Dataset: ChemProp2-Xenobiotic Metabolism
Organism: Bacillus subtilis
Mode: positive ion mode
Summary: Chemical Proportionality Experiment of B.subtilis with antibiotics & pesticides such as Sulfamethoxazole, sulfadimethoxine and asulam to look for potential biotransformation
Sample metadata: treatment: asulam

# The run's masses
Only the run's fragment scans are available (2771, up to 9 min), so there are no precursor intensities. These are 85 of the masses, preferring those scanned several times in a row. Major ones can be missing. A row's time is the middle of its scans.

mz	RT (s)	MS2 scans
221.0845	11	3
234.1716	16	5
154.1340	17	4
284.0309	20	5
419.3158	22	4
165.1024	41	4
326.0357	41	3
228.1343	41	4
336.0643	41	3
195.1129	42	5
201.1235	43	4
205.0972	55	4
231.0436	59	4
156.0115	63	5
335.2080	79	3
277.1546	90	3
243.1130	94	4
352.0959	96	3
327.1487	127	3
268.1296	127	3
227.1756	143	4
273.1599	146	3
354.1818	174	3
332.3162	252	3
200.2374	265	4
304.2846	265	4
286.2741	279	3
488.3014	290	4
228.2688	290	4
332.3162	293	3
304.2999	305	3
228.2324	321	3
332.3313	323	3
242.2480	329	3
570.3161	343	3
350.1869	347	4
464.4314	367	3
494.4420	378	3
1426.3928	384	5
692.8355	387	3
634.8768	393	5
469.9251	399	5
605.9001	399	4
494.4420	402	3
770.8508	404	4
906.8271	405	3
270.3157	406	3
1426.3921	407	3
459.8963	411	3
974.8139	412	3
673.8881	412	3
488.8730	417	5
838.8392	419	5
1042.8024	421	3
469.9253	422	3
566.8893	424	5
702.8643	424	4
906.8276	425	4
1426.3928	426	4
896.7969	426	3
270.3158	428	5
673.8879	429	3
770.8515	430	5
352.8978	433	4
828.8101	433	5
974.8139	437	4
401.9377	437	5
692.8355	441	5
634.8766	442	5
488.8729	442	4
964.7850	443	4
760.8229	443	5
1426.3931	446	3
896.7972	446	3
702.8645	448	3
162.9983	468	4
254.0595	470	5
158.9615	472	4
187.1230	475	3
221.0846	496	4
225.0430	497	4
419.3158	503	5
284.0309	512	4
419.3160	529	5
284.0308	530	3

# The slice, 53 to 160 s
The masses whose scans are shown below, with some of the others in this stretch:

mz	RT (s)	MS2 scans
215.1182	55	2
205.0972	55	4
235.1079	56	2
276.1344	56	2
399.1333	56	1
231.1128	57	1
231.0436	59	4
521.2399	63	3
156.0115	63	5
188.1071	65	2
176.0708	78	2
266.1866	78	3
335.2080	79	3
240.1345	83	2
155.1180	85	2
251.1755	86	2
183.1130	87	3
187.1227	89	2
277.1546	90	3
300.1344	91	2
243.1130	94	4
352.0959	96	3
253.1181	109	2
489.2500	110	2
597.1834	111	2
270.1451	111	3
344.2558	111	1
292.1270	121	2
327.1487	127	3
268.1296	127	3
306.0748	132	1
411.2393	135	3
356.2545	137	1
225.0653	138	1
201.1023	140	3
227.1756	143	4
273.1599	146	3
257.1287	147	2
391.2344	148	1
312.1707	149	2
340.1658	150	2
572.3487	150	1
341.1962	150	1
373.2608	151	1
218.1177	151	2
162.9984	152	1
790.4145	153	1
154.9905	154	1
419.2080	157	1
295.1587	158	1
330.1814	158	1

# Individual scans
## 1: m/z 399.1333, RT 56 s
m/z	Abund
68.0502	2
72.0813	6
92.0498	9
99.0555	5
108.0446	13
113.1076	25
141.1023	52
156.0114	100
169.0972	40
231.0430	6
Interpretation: C16H23N4O6S+; most likely C16H22N4O6S as [M+H]+. No structure assigned. Estimated probability 0.83.
Peaks: 72.0813 C4H10N+; 92.0498 C6H6N+; 99.0555 C4H7N2O+; 108.0446 C6H6NO+; 113.1076 C6H13N2+; 141.1023 C7H13N2O+; 156.0114 C6H6NO2S+; 169.0972 C8H13N2O2+; 231.0430 C8H11N2O4S+

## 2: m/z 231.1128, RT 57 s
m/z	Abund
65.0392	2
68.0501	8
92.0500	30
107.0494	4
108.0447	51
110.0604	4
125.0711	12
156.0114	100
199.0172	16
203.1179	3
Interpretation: The ion is C13H15N2O2+. This scan alone may not settle the call. Much of the strong signal is not assigned to this ion.

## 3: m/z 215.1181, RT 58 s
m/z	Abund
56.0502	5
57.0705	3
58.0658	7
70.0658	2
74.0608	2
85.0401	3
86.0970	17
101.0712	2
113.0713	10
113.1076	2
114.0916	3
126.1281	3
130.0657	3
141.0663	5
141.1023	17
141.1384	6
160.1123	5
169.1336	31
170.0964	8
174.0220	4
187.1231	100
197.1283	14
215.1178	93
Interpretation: The ion is C13H15N2O+. This scan alone may not settle the call. Estimated probability 0.97.
Peaks: 56.0502 C3H6N+; 58.0658 C3H8N+; 113.0713 C5H9N2O+; 160.1123 C11H14N+; 170.0964 C12H12N+; 187.1231 C12H15N2+; 215.1178 C13H15N2O+ precursor

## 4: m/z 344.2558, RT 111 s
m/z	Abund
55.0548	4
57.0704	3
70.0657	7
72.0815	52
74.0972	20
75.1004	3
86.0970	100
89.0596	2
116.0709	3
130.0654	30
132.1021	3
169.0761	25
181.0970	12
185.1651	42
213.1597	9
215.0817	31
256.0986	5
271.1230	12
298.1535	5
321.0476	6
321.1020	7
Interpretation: Low-mass fragments fit 130.0654 C9H8N+, 86.0970 C5H12N+, 70.0657 C4H8N+. Often a marker: 130.0654 (indole methylene), 86.0970 (leucine or isoleucine immonium); isomers are possible. Formula: undetermined. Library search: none.

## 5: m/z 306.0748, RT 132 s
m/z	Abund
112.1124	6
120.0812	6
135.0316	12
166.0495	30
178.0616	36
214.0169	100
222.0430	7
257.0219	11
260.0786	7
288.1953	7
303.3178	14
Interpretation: Low-mass fragments fit 120.0812 C8H10N+, 112.1124 C7H14N+. Formula: undetermined. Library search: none.

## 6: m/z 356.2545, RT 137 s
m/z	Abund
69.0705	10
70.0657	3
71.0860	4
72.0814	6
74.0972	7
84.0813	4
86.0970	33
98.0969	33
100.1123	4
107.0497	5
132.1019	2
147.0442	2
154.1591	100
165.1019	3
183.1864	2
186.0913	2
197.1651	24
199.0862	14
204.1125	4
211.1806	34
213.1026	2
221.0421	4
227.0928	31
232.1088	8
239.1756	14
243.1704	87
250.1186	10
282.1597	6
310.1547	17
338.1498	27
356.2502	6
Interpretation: C18H34N3O4+; most likely C18H33N3O4 as [M+H]+. No structure assigned. Estimated probability 0.77.
Peaks: 69.0705 C5H9+; 72.0814 C4H10N+; 74.0972 C4H12N+; 86.0970 C5H12N+; 98.0969 C6H12N+; 107.0497 C7H7O+; 154.1591 C10H20N+; 197.1651 C11H21N2O+; 211.1806 C12H23N2O+; 239.1756 C13H23N2O2+; 243.1704 C12H23N2O3+

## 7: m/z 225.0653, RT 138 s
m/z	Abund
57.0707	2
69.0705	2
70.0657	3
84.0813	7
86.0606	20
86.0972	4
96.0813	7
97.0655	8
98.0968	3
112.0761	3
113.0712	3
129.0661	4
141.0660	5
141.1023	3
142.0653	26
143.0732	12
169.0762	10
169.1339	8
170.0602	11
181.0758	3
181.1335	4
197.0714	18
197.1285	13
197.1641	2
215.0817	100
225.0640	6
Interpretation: Precursor loses CO to 197.0714. Low-mass fragments fit 142.0653 C10H8N+, 86.0606 C4H8NO+, 84.0813 C5H10N+. Formula: undetermined. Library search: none.

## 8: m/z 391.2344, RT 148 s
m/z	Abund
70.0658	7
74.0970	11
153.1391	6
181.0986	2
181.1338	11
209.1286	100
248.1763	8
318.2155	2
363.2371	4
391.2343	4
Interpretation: Candidate ion formulas, none certain: C20H31N4O4+, score 0.57. Top candidate: [M+H]+ of C20H30N4O4. Under C20H31N4O4+: assigned ions: 248.1763 C14H22N3O+, 209.1286 C11H17N2O2+, 181.1338 C10H17N2O+, 153.1391 C9H17N2+, 74.0970 C4H12N+, 70.0658 C4H8N+. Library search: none.

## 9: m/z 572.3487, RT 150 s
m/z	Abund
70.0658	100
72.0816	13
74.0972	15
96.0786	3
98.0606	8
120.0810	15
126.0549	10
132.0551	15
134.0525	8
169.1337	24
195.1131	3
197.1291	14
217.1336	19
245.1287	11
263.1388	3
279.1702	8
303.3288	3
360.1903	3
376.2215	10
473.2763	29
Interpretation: Low-mass fragments fit 169.1337 C9H17N2O+, 126.0549 C6H8NO2+, 120.0810 C8H10N+, 98.0606 C5H8NO+. Formula: undetermined. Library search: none.

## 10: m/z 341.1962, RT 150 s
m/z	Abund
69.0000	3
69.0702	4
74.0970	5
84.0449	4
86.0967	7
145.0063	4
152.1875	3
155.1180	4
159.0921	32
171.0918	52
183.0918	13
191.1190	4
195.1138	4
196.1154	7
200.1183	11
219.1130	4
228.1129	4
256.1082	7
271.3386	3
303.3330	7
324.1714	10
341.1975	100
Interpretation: C19H25N4O2+; most likely C19H24N4O2 as [M+H]+. No structure assigned. Estimated probability 0.84.
Peaks: 69.0702 C5H9+; 74.0970 C4H12N+; 84.0449 C4H6NO+; 86.0967 C5H12N+; 155.1180 C8H15N2O+; 159.0921 C10H11N2+; 171.0918 C11H11N2+; 183.0918 C12H11N2+; 191.1190 C11H15N2O+; 195.1138 C10H15N2O2+; 200.1183 C12H14N3+; 219.1130 C12H15N2O2+; 228.1129 C13H14N3O+; 256.1082 C14H14N3O2+; 324.1714 C19H22N3O2+; 341.1975 C19H25N4O2+ precursor

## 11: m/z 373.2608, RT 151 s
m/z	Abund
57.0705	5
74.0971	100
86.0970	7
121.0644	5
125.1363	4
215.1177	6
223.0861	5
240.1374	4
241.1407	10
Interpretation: Low-mass fragments fit 86.0970 C5H12N+, 57.0705 C4H9+. Formula: undetermined. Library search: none.

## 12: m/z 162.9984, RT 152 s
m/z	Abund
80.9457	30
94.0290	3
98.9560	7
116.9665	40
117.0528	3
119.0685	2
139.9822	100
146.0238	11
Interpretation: Reads as inorganic or metal-containing ion. Estimated probability 0.80.

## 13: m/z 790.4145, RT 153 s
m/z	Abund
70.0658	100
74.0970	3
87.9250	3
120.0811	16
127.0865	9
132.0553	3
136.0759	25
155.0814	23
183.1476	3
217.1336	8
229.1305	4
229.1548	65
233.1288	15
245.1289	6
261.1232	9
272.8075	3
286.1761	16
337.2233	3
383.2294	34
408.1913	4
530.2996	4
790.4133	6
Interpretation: Tentatively CCC(C)C(NC(=O)C1CCCN1C(=O)CNC(=O)C1CCCN1C(=O)C(Cc1ccccc1)NC(=O)C1CCCN1C(=O)C(N)Cc1ccc(O)cc1)C(=O)O or a related isomer (C41H55N7O9, [M+H]+). Estimated probability 0.70.
Peaks: 70.0658 C4H8N+; 120.0811 C8H10N+; 127.0865 C6H11N2O+; 136.0759 C8H10NO+; 155.0814 C7H11N2O2+; 217.1336 C13H17N2O+; 229.1548 C11H21N2O3+; 233.1288 C13H17N2O2+; 245.1289 C14H17N2O2+; 261.1232 C14H17N2O3+; 286.1761 C13H24N3O4+; 790.4133 C41H56N7O9+ precursor

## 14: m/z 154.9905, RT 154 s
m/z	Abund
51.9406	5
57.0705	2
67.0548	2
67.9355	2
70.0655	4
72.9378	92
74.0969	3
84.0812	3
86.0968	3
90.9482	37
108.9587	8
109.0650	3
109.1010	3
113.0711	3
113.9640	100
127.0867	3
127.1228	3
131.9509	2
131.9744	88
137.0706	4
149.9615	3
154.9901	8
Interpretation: Reads as inorganic or metal-containing ion. Estimated probability 0.80.

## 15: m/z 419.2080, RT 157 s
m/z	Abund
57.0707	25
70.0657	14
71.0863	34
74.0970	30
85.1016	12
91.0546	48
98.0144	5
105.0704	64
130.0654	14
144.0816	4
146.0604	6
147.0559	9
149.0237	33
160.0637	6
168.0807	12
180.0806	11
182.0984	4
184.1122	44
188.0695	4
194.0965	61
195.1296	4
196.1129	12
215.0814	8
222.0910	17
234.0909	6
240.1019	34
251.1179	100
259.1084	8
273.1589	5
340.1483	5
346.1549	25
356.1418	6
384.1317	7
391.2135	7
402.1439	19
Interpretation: Candidate ion formulas, none certain: C24H27N4O3+, score 0.53. Top candidate: [M+H]+ of C24H26N4O3. Under C24H27N4O3+: assigned product ions: 391.2135 C23H27N4O2+, 346.1549 C21H20N3O2+, 259.1084 C14H15N2O3+, 251.1179 C16H15N2O+, 240.1019 C15H14NO2+, 222.0910 C15H12NO+, 215.0814 C12H11N2O2+, 196.1129 C14H14N+, 194.0965 C14H12N+, 184.1122 C13H14N+, 180.0806 C13H10N+, 168.0807 C12H10N+, 149.0237 C8H5O3+, 147.0559 C8H7N2O+, 146.0604 C9H8NO+, 130.0654 C9H8N+, 105.0704 C8H9+, 91.0546 C7H7+, 85.1016 C6H13+, 74.0970 C4H12N+, 71.0863 C5H11+, 70.0657 C4H8N+, 57.0707 C4H9+. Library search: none.

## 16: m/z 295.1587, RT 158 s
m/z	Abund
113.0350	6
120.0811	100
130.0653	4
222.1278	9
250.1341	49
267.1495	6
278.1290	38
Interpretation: Low-mass fragments fit 120.0811 C8H10N+. Often a marker: 120.0811 (phenylalanine immonium); isomers are possible. Formula: undetermined. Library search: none.

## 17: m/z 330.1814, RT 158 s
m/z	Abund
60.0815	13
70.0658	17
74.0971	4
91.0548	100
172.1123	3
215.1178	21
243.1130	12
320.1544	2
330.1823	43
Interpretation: Ion formula probably C18H24N3O3+. Estimated probability 0.84.
Peaks: 60.0815 C3H10N+; 70.0658 C4H8N+; 91.0548 C7H7+; 215.1178 C13H15N2O+; 243.1130 C14H15N2O2+; 330.1823 C18H24N3O3+ precursor

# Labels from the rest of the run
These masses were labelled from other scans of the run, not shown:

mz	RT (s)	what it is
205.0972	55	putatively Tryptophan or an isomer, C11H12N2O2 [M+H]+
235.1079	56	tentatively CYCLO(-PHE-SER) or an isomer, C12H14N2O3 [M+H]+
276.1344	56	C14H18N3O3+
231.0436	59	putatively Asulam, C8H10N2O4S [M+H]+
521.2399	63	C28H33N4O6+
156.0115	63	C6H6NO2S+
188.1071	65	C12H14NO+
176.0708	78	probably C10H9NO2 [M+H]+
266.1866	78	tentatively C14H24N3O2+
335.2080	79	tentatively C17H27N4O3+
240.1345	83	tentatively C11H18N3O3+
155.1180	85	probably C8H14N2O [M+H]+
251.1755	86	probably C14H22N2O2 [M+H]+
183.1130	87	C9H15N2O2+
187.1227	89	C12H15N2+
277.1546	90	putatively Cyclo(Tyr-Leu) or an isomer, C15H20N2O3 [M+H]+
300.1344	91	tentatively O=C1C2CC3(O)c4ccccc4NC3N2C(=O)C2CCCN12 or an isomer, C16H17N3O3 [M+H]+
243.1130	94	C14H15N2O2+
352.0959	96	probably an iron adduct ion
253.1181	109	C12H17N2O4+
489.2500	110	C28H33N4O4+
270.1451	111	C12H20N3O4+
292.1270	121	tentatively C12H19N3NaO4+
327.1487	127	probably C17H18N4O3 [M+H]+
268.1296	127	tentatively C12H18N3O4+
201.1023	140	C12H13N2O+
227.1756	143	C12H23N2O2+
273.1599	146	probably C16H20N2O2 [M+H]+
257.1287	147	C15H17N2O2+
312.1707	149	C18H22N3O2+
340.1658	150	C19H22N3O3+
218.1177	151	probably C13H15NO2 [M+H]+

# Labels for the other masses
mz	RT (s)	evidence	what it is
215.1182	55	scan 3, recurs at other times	probably C13H15N2O+ (perhaps background, or a peak's tail)
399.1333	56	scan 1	probably C16H22N4O6S [M+H]+
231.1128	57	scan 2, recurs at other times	probably C13H15N2O2+ (the spectrum may be mixed) (perhaps background, or a peak's tail)
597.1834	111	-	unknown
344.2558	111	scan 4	unknown
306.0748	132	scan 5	unknown
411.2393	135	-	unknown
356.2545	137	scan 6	probably C18H33N3O4 [M+H]+
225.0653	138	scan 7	unknown
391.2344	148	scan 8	unknown
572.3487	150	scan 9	unknown
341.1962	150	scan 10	probably C19H24N4O2 [M+H]+
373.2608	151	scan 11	unknown
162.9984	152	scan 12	probably an inorganic or metal-containing ion
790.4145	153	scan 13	tentatively CCC(C)C(NC(=O)C1CCCN1C(=O)CNC(=O)C1CCCN1C(=O)C(Cc1ccccc1)NC(=O)C1CCCN1C(=O)C(N)Cc1ccc(O)cc1)C(=O)O or an isomer, C41H55N7O9 [M+H]+
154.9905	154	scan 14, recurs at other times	probably an inorganic or metal-containing ion (perhaps background, or a peak's tail)
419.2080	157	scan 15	unknown
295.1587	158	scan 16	unknown
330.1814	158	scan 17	tentatively C18H24N3O3+